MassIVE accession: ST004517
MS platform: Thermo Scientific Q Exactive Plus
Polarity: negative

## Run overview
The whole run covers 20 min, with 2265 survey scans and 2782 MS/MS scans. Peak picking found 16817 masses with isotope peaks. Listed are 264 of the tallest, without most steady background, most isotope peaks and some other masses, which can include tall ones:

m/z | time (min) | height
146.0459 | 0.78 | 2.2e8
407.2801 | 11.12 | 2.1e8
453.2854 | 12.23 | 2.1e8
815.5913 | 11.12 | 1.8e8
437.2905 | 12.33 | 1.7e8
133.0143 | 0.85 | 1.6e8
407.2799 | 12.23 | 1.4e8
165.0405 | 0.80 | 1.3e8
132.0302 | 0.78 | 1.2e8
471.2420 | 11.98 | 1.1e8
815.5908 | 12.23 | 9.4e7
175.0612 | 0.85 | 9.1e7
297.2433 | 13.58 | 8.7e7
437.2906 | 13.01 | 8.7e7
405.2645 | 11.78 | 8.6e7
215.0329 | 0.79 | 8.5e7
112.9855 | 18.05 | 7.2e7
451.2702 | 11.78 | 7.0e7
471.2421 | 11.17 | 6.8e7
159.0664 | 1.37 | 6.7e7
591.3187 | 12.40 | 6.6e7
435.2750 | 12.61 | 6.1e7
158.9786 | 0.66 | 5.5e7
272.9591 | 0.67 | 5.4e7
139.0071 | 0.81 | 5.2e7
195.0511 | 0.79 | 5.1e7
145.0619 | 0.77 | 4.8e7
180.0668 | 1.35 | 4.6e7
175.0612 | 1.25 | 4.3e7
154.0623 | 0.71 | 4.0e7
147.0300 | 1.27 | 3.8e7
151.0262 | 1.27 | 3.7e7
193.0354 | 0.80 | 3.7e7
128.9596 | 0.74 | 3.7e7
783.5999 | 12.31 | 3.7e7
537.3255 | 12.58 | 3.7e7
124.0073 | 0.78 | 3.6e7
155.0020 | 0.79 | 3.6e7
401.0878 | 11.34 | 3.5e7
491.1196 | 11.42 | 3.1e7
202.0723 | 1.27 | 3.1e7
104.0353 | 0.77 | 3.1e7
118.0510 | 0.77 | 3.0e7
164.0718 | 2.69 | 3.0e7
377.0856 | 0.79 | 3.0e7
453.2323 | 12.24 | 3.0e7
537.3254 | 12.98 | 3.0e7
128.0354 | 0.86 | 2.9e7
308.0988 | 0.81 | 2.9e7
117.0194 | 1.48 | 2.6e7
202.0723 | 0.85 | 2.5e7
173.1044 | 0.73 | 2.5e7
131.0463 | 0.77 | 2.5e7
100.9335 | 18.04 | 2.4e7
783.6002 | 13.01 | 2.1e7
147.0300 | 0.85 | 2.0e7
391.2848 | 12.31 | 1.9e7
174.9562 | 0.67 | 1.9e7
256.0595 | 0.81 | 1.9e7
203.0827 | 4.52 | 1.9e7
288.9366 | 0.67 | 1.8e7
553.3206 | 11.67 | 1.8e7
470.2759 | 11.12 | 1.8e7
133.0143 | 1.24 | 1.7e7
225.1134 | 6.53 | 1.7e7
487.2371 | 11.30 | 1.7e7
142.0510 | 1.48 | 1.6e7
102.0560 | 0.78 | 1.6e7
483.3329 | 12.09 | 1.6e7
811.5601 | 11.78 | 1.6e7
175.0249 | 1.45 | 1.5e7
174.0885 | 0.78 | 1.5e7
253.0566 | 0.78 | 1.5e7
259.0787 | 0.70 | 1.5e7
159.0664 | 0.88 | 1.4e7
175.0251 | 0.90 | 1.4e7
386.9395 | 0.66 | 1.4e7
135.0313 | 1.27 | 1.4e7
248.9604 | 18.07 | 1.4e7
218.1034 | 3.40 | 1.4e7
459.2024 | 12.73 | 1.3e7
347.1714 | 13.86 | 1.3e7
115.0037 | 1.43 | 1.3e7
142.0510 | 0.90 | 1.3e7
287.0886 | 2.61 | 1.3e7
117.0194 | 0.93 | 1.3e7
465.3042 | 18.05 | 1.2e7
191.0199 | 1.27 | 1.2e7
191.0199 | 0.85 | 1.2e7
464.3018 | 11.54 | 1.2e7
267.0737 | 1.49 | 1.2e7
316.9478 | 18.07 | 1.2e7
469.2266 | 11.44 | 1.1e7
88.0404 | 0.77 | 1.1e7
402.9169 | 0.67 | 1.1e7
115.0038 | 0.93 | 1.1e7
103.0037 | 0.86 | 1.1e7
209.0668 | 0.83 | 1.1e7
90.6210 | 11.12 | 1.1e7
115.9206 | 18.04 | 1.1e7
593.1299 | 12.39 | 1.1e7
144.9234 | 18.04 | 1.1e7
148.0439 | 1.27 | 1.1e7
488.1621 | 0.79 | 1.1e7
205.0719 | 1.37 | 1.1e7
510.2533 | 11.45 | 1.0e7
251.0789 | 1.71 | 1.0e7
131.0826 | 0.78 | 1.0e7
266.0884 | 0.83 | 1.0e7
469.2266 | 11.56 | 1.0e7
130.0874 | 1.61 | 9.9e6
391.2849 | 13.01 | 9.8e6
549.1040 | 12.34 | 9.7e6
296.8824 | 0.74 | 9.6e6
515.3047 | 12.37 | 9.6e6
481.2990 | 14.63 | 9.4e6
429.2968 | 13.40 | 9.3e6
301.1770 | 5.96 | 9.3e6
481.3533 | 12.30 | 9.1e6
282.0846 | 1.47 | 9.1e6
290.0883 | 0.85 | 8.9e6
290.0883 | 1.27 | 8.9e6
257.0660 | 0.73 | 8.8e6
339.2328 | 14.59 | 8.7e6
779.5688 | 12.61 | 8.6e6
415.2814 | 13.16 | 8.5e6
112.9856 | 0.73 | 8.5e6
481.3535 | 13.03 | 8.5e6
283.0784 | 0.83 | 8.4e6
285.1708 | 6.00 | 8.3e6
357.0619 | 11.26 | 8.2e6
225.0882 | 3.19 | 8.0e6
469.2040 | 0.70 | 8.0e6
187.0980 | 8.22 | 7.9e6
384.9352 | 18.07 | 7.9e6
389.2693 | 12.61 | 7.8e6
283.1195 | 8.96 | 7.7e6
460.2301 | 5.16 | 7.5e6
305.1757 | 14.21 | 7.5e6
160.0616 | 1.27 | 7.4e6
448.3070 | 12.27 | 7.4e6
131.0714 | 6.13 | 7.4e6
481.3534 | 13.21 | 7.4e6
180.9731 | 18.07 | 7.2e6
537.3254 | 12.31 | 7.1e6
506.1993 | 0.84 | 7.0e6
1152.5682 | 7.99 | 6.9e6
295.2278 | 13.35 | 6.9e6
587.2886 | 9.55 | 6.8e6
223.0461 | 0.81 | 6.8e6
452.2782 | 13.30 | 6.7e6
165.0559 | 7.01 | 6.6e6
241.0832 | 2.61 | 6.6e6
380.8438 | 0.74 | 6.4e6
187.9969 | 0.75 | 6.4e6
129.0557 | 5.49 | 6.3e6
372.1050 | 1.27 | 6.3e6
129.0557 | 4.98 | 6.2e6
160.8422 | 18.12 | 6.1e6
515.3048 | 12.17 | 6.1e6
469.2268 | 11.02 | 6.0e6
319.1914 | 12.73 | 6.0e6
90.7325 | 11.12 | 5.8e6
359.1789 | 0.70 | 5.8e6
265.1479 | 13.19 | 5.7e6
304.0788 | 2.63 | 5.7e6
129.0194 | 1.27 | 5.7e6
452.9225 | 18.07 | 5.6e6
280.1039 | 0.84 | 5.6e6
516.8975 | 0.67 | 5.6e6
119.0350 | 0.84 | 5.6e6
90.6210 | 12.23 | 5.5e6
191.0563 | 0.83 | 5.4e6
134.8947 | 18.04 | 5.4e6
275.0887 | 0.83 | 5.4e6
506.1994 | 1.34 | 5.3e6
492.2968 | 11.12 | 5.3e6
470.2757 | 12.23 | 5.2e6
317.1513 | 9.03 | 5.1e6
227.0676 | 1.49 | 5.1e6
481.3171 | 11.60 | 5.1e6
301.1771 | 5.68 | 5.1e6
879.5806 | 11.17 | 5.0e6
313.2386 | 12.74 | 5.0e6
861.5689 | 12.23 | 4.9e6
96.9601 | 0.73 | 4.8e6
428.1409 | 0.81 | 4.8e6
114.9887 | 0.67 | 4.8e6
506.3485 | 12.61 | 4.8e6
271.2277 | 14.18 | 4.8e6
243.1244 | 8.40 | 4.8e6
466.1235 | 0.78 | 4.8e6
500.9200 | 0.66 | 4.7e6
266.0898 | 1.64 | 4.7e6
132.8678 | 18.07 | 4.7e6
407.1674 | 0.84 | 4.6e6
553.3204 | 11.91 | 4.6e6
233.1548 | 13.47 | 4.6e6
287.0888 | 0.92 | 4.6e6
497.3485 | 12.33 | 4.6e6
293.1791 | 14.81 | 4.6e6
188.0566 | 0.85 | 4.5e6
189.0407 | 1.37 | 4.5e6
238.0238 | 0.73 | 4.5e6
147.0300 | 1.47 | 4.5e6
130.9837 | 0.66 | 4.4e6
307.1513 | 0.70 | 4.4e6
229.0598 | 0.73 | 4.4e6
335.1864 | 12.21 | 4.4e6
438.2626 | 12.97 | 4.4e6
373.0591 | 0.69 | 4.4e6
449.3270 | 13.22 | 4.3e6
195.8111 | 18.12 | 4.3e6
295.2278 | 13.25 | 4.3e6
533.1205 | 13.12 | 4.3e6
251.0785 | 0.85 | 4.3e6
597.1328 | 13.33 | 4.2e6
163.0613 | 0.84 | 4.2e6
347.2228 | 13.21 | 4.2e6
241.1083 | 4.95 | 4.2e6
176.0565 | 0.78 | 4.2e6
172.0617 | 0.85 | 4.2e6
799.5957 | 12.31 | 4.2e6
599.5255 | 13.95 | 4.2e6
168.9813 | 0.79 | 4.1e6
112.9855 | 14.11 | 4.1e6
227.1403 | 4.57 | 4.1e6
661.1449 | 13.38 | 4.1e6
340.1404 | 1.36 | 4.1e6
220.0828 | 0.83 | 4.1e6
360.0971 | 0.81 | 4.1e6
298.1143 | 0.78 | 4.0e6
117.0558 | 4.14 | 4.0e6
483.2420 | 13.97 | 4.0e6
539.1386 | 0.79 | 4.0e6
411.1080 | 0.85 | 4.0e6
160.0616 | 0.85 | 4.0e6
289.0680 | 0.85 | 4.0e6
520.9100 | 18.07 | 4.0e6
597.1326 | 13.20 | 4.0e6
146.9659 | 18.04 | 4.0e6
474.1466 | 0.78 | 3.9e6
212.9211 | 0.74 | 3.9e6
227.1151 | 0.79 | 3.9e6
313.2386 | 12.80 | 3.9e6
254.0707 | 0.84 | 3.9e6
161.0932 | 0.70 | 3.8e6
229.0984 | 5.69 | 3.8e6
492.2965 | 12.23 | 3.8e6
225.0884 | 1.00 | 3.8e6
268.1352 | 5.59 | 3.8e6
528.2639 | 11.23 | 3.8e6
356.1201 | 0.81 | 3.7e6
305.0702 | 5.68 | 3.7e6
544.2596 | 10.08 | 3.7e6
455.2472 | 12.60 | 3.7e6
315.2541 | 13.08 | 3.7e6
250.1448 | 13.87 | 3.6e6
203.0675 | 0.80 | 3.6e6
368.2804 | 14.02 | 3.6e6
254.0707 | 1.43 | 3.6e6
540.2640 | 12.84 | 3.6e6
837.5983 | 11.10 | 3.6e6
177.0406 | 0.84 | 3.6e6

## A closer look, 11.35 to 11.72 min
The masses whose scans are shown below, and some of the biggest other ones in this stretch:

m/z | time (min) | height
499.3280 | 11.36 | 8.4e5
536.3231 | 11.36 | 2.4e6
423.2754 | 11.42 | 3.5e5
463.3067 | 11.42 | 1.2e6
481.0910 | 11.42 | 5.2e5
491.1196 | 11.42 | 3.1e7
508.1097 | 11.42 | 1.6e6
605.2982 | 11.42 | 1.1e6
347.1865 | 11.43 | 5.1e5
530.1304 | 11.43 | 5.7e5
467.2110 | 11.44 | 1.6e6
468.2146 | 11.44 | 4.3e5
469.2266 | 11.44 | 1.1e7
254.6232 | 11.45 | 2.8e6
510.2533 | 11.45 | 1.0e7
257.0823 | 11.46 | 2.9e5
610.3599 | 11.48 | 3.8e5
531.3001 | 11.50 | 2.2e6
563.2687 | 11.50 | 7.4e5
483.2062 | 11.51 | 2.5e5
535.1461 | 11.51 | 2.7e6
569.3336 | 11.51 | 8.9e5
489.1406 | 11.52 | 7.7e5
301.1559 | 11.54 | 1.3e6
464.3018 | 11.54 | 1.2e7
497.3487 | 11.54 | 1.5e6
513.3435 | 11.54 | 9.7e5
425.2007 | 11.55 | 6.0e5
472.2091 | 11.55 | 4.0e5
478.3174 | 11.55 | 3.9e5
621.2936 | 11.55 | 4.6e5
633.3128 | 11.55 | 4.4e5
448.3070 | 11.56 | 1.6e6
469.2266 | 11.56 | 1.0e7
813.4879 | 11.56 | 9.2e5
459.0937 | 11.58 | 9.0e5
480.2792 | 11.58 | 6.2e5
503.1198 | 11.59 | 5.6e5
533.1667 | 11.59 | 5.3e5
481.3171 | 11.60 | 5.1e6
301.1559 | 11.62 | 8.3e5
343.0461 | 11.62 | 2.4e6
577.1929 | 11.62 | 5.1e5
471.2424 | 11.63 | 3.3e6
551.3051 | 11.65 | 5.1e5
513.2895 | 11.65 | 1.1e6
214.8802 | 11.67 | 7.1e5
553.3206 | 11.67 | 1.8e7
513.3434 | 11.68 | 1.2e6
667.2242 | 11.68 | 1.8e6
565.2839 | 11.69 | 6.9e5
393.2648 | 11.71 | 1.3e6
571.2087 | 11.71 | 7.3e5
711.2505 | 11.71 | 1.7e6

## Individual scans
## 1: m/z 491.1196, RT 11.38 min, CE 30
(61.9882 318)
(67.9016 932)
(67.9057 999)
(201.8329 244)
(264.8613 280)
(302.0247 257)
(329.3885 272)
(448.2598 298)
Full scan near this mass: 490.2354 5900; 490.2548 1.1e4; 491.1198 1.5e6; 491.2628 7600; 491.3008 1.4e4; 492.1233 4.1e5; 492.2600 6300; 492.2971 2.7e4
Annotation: The ion is C23H23O12-. This scan alone may not settle the call. Some main peaks are unassigned, so the spectrum may be mixed.

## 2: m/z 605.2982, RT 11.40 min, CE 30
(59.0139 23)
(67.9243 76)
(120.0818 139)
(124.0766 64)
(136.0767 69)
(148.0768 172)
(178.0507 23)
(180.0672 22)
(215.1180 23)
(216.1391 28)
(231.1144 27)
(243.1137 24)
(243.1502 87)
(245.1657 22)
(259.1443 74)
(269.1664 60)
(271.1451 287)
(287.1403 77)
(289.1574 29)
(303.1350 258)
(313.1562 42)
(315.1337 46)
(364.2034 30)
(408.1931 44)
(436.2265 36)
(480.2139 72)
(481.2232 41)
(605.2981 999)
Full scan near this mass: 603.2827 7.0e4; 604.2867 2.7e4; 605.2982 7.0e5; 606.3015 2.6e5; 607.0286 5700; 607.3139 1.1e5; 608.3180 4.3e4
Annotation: Ranked ion formulas (unconfirmed): C33H41N4O7-, score 0.26.

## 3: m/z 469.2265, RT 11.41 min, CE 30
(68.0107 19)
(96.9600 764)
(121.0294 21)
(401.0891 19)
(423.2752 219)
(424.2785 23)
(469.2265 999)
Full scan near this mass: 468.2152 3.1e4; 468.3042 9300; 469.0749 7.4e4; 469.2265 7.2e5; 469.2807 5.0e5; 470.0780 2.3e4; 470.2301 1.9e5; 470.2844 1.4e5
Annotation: Likely formula C24H38O7S ([M-H]-, ion C24H37O7S-). (p = 0.89). Likely class: Steroids and steroid derivatives.
Peak assignments:
- m/z 469.2265 C24H37O7S- precursor
- m/z 96.9600 HO4S-

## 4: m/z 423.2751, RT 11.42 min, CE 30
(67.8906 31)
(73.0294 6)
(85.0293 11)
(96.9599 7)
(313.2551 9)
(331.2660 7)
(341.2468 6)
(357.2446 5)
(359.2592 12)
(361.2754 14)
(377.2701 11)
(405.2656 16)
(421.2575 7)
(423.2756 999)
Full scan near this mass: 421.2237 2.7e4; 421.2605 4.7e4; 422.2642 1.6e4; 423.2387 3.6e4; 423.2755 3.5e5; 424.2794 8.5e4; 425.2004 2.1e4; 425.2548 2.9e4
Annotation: The ion is C24H39O6-. (p = 1.00). Likely class: Steroids and steroid derivatives.
Peak assignments:
- m/z 423.2756 C24H39O6- precursor
- m/z 405.2656 C24H37O5- (H2O lost)
- m/z 377.2701 C23H37O4- (CH2O2 lost)
- m/z 361.2754 C23H37O3- (CH2O3 lost)
- m/z 359.2592 C23H35O3- (CH2O2 + H2O lost)
- m/z 357.2446 C23H33O3-
- m/z 85.0293 C4H5O2-
- m/z 73.0294 C3H5O2-

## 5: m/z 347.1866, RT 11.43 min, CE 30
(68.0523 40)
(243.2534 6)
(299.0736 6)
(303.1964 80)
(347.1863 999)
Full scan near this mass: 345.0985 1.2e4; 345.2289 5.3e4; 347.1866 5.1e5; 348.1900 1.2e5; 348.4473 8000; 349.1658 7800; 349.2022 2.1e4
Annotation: Likely formula C20H28O5 ([M-H]-, ion C20H27O5-). (p = 0.88).
Peak assignments:
- m/z 347.1863 C20H27O5- precursor
- m/z 303.1964 C19H27O3- (CO2 lost)

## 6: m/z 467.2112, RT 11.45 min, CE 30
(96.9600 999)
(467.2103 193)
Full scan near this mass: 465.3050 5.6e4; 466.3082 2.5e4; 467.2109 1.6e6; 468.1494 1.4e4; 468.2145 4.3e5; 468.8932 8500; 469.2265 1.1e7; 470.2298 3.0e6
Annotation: Likely formula C24H36O7S ([M-H]-, ion C24H35O7S-). (p = 0.76). Likely class: Steroids and steroid derivatives. This scan alone may not settle the call.
Peak assignments:
- m/z 467.2103 C24H35O7S- precursor
- m/z 96.9600 HO4S-

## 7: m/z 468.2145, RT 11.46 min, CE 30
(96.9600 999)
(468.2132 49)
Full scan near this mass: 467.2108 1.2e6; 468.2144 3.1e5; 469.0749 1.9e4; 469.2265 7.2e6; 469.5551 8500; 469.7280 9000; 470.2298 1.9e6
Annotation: Likely formula C24H36O7S ([M-H]-, ion C24H35O7S-). (p = 0.76) Likely class: Steroids and steroid derivatives. The selected precursor is its M+1 isotope peak.

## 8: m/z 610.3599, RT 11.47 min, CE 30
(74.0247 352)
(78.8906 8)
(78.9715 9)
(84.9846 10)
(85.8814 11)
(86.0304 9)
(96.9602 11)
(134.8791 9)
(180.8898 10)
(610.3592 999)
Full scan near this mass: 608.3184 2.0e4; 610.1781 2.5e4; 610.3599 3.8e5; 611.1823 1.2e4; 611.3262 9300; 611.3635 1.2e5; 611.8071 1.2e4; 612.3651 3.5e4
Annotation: Likely formula C32H53NO10 ([M-H]-, ion C32H52NO10-). (p = 0.74).
Possible structures for C32H53NO10 [M-H]- (probability):
- CC(CCC(=O)NCC(=O)O)C1CCC2C3CCC4CC(OC5OC(CO)C(O)C(O)C5O)CCC4(C)C3CC(O)C12C (0.42)
- CC(CCC(=O)NCC(=O)O)C1CCC2C3C(O)CC4CC(OC5OC(CO)C(O)C(O)C5O)CCC4(C)C3CCC12C (in silico) (0.04)
- none of these (0.54)
Peak assignments:
- m/z 610.3592 C32H52NO10- precursor
- m/z 74.0247 C2H4NO2-

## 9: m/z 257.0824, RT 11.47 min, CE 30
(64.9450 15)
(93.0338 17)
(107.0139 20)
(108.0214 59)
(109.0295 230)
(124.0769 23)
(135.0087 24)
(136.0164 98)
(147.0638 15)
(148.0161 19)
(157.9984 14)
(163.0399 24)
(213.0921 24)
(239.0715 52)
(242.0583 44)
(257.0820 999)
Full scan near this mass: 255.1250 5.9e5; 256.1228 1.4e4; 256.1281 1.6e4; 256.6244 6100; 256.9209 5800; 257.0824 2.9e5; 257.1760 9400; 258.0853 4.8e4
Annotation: Formula C15H14O4, ion [M-H]-. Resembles O-Desmethylangolensin (CC(C(=O)c1ccc(O)cc1O)c1ccc(O)cc1) but not peak for peak; possibly an isomer. Belongs to Phenylpropanoids and polyketides / Alpha-methyldeoxybenzoin flavonoids.
Peak assignments:
- m/z 257.0820 C15H13O4- precursor
- m/z 242.0583 C14H10O4-•
- m/z 239.0715 C15H11O3- (H2O lost)
- m/z 163.0399 C9H7O3- (C6H6O lost)
- m/z 136.0164 C7H4O3-•
- m/z 109.0295 C6H5O2- (C9H8O2 lost)
- m/z 108.0214 C6H4O2-•
- m/z 93.0338 C6H5O- (C9H8O3 lost)

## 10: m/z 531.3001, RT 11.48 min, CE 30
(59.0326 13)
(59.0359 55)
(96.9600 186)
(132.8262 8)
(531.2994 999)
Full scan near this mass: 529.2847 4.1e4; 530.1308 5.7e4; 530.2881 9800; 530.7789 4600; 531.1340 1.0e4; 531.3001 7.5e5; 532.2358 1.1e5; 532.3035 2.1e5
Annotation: Likely formula C27H48O8S ([M-H]-, ion C27H47O8S-). (p = 0.95). Likely class: Steroids and steroid derivatives.
Possible structures for C27H48O8S [M-H]- (probability):
- CC(C)C(O)CCC(C)C1CC(OS(=O)(=O)O)C2C3CC(O)C4(O)CC(O)CCC4(C)C3CCC12C (0.15)
- 5b-Cyprinol sulfate, CC(CCCC(CO)COS(=O)(=O)O)C1CCC2C3C(O)CC4CC(O)CCC4(C)C3CC(O)C12C (0.09)
- CC(C)CCCC(C)C1C(OS(=O)(=O)O)C(O)C2C3CC(O)C4(O)CC(O)CCC4(C)C3CCC21C (0.07)
- CC(CCCC(C)C1CC(O)C2C3CC(O)C4(O)CC(O)CCC4(C)C3CCC12C)COS(=O)(=O)O (0.04)
- CC(CO)CCCC(C)C1CC(OS(=O)(=O)O)C2C3CC(O)C4(O)CC(O)CCC4(C)C3CCC12C (0.04)
- none of these (0.61)
Peak assignments:
- m/z 531.2994 C27H47O8S- precursor
- m/z 96.9600 HO4S-

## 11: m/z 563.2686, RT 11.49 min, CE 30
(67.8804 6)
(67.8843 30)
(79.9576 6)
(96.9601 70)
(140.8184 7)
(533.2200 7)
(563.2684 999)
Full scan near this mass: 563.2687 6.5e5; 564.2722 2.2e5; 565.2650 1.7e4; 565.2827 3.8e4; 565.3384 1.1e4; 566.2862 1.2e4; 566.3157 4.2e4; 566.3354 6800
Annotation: Ion formula probably C30H43O8S-. (p = 0.51).
Peak assignments:
- m/z 563.2684 C30H43O8S- precursor
- m/z 533.2200 C28H37O8S- (C2H6 lost)
- m/z 96.9601 HO4S-

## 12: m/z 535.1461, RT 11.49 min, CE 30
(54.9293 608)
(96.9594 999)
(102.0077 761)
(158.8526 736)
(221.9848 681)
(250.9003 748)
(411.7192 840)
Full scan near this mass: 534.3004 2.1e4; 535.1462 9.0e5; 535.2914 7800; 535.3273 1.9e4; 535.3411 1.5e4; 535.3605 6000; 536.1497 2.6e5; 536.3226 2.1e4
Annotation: Ion formula probably C25H27O13-. This scan alone may not settle the call.

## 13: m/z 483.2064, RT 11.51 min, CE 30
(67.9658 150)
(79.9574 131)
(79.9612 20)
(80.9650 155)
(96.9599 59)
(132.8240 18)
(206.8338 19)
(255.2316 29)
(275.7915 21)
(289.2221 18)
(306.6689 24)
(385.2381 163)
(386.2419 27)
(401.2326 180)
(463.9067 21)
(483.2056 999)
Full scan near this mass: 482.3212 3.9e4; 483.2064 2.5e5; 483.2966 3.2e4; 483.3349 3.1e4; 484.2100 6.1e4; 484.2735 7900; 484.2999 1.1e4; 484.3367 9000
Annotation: Ion formula probably C24H35O8S-. (p = 0.67).
Peak assignments:
- m/z 483.2056 C24H35O8S- precursor
- m/z 401.2326 C24H33O5- (H2O3S lost)
- m/z 385.2381 C24H33O4- (H2O4S lost)
- m/z 96.9599 HO4S-
- m/z 80.9650 HO3S-

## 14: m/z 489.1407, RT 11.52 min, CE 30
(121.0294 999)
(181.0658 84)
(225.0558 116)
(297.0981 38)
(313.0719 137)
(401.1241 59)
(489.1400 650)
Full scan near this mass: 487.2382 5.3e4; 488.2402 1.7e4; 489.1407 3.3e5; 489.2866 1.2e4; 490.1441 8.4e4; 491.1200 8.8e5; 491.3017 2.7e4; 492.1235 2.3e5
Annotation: The ion is C24H25O11-. (p = 0.97).
Possible structures for C24H26O11 [M-H]- (probability):
- O=C(OCCO)c1ccc(C(=O)OCCOC(=O)c2ccc(C(=O)OCCOCCO)cc2)cc1 (0.13)
- none of these (0.87)
Peak assignments:
- m/z 489.1400 C24H25O11- precursor
- m/z 401.1241 C21H21O8- (C3H4O3 lost)
- m/z 313.0719 C17H13O6- (C7H12O5 lost)
- m/z 225.0558 C14H9O3-
- m/z 181.0658 C13H9O-
- m/z 121.0294 C7H5O2-

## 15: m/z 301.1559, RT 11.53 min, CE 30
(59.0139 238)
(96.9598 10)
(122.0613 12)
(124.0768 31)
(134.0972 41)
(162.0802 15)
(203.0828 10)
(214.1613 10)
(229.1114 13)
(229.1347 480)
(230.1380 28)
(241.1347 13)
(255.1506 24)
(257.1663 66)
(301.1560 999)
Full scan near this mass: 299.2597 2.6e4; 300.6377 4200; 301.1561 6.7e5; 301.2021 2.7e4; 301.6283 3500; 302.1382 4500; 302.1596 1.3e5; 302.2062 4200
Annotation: Likely formula C17H22N2O3 ([M-H]-, ion C17H21N2O3-). (p = 0.99). Likely class: Tetrapyrroles and derivatives.
Possible structures for C17H22N2O3 [M-H]- (probability):
- CCC1=C(C)C(=O)NC1=Cc1[nH]c(C)c(CCC(=O)O)c1C (0.06)
- CCC1=C(CC)C(=Cc2[nH]cc(CCC(=O)O)c2C)NC1=O (0.04)
- CCC1=C(C)C(=O)NC1=Cc1cc(C)c(CCCC(=O)O)[nH]1 (0.04)
- none of these (0.86)
Peak assignments:
- m/z 301.1560 C17H21N2O3- precursor
- m/z 257.1663 C16H21N2O- (CO2 lost)
- m/z 255.1506 C16H19N2O- (CH2O2 lost)
- m/z 229.1347 C14H17N2O- (C3H4O2 lost)
- m/z 134.0972 C9H12N- (C8H9NO3 lost)
- m/z 124.0768 C7H10NO- (C10H11NO2 lost)
- m/z 59.0139 C2H3O2-

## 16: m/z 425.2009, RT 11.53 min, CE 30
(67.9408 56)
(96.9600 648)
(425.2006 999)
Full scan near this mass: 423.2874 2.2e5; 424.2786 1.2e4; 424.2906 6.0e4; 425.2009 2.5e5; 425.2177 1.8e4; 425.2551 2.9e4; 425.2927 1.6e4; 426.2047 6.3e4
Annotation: Ion formula probably C22H33O6S-. (p = 0.68).
Possible structures for C22H34O6S [M-H]- (probability):
- CC(OS(=O)(=O)O)C1CCC2C3CCC4CC(C(=O)O)=CCC4(C)C3CCC12C (0.16)
- none of these (0.84)
Peak assignments:
- m/z 425.2006 C22H33O6S- precursor
- m/z 96.9600 HO4S-

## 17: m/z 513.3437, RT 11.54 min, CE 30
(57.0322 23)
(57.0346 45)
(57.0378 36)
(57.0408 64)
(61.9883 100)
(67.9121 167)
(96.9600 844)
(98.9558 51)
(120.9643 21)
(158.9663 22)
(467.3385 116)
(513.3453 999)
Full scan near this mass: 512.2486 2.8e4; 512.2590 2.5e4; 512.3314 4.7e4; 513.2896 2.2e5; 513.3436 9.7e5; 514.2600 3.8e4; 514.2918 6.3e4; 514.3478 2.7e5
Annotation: The ion is C28H49O8-. This scan alone may not settle the call.

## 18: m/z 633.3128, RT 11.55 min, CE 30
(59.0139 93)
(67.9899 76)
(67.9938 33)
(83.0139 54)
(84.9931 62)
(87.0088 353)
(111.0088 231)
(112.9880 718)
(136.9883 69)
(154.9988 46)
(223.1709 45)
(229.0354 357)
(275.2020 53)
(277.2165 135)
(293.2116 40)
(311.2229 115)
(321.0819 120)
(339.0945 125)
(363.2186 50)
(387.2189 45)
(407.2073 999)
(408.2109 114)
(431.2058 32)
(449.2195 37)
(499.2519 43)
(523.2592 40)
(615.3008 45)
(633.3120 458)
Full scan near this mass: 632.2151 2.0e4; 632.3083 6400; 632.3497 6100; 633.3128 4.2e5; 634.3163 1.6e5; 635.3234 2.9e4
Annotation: Formula C30H50O14 ([M-H]-), rings plus double bonds: 6. No structure assigned.
Peak assignments:
- m/z 633.3120 C30H49O14- precursor
- m/z 615.3008 C30H47O13- (H2O lost)
- m/z 407.2073 C22H31O7-
- m/z 363.2186 C21H31O5-
- m/z 321.0819 C12H17O10-
- m/z 311.2229 C18H31O4-
- m/z 277.2165 C18H29O2-
- m/z 275.2020 C18H27O2-
- m/z 229.0354 C9H9O7-
- m/z 223.1709 C14H23O2-
- m/z 112.9880 C4HO4-
- m/z 111.0088 C5H3O3-
- m/z 87.0088 C3H3O3-
- m/z 84.9931 C3HO3-
- m/z 83.0139 C4H3O2-
- m/z 59.0139 C2H3O2-

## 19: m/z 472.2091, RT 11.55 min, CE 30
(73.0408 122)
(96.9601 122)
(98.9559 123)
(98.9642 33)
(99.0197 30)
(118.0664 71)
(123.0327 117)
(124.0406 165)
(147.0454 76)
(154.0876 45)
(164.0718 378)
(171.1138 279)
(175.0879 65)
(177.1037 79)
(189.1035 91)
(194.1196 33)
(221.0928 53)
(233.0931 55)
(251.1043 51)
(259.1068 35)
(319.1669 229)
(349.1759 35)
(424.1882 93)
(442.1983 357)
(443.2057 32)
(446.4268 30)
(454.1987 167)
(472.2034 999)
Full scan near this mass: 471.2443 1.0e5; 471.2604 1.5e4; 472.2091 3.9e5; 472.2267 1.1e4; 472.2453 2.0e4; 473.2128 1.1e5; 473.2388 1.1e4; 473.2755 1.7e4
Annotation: Precursor loses H2O to 454.1987, CH2O to 442.1983. Ranked ion formulas (unconfirmed): C24H30N3O7-, score 0.87. Under C24H30N3O7-: fragments: 454.1987 C24H28N3O6-, 442.1983 C23H28N3O6-, 424.1882 C23H26N3O5-, 349.1759 C18H25N2O5-, 319.1669 C17H23N2O4-, 251.1043 C12H15N2O4-, 233.0931 C12H13N2O3-, 221.0928 C11H13N2O3-, 189.1035 C11H13N2O-, 177.1037 C10H13N2O-, 175.0879 C10H11N2O-, 171.1138 C8H15N2O2-, 164.0718 C9H10NO2-, 154.0876 C8H12NO2-, 147.0454 C9H7O2-, 124.0406 C6H6NO2-, 118.0664 C8H8N-, 99.0197 C3H3N2O2-, 73.0408 C2H5N2O-.

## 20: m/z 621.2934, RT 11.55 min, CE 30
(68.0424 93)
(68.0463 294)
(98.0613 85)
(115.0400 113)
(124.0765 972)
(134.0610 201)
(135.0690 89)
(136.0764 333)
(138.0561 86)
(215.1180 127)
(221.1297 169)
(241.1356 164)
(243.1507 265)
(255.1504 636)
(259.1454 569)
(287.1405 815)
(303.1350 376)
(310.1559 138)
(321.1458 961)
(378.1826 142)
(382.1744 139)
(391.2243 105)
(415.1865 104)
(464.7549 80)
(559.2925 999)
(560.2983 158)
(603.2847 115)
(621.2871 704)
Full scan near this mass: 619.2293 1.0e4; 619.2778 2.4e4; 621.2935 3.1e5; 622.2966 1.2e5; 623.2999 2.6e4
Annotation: Ranked ion formulas (unconfirmed): C33H41N4O8-, score 0.40.

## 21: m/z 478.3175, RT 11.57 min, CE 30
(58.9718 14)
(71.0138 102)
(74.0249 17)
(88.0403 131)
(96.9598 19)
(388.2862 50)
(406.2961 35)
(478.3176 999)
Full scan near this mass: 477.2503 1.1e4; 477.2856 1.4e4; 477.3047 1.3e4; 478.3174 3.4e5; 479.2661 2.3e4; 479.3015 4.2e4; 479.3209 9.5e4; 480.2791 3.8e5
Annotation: The ion is C27H44NO6-. (p = 1.00). Likely class: Steroids and steroid derivatives.
Peak assignments:
- m/z 478.3176 C27H44NO6- precursor
- m/z 406.2961 C24H40NO4- (C3H4O2 lost)
- m/z 388.2862 C24H38NO3- (C3H6O3 lost)
- m/z 88.0403 C3H6NO2-
- m/z 74.0249 C2H4NO2-
- m/z 71.0138 C3H3O2-

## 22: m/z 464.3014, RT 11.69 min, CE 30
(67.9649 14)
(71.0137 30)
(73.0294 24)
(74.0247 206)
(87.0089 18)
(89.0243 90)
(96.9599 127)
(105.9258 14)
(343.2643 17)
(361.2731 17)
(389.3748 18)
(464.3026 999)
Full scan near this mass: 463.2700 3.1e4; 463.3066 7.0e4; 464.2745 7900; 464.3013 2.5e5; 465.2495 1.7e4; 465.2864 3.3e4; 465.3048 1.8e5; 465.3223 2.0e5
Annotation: No confident match or formula.

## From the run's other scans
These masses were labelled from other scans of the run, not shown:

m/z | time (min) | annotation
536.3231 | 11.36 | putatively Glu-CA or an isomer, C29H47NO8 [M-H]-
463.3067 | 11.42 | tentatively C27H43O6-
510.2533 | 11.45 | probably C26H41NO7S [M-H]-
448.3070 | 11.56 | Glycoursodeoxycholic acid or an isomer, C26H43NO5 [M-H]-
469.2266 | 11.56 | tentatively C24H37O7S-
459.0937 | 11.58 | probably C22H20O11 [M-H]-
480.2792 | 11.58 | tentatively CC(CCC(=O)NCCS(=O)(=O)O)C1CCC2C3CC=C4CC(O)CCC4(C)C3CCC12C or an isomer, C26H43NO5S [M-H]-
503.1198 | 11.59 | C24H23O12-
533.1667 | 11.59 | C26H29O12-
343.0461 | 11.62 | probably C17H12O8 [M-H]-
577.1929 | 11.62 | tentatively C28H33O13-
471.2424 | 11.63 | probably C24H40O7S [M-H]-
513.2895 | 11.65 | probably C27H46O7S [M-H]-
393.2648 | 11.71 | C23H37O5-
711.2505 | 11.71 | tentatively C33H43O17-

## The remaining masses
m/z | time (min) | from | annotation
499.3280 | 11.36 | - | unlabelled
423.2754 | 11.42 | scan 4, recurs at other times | C24H39O6- (perhaps background, or a peak's tail)
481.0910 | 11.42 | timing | probably [M+Cl]- of the molecule that gives 491.1196 (C22H22O10)
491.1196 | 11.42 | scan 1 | probably C23H23O12- (the spectrum may be mixed), which with 481.0910 and 508.1097 fits [M+HCOO]- of C22H22O10
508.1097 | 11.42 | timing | probably [M+NO3]- of the molecule that gives 491.1196 (C22H22O10)
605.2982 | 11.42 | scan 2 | unlabelled
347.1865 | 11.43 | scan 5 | probably C20H28O5 [M-H]-
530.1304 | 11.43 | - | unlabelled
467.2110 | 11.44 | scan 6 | probably C24H36O7S [M-H]-
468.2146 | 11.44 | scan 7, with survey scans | probably an isotope peak of 467.2110
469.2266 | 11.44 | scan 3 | probably C24H38O7S [M-H]-
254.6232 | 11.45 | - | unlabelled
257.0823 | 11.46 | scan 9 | tentatively O-Desmethylangolensin or an isomer, C15H14O4 [M-H]-
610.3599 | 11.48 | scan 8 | probably C32H53NO10 [M-H]-
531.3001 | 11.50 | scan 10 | probably C27H48O8S [M-H]-
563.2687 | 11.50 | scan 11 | tentatively C30H43O8S-
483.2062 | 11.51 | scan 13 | tentatively C24H35O8S-
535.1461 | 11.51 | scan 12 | tentatively C25H27O13-
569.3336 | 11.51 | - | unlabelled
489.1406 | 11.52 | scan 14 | C24H25O11-
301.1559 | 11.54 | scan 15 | probably C17H22N2O3 [M-H]-
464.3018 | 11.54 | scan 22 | unlabelled
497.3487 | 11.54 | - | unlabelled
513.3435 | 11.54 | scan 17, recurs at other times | probably C28H49O8- (perhaps background, or a peak's tail)
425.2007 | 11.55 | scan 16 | tentatively C22H33O6S-
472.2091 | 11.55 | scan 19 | unlabelled
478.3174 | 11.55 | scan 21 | C27H44NO6-
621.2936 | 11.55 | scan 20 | unlabelled
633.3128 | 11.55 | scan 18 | probably C30H50O14 [M-H]-
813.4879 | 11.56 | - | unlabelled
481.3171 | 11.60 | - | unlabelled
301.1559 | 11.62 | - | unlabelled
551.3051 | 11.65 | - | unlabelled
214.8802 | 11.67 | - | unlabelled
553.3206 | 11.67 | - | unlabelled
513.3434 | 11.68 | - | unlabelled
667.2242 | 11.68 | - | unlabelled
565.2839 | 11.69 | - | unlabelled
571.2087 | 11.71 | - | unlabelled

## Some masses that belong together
- At 11.42 min, 3 masses probably come from one molecule, C22H22O10: 491.1196 [M+HCOO]-, 481.0910 [M+Cl]- and 508.1097 [M+NO3]-.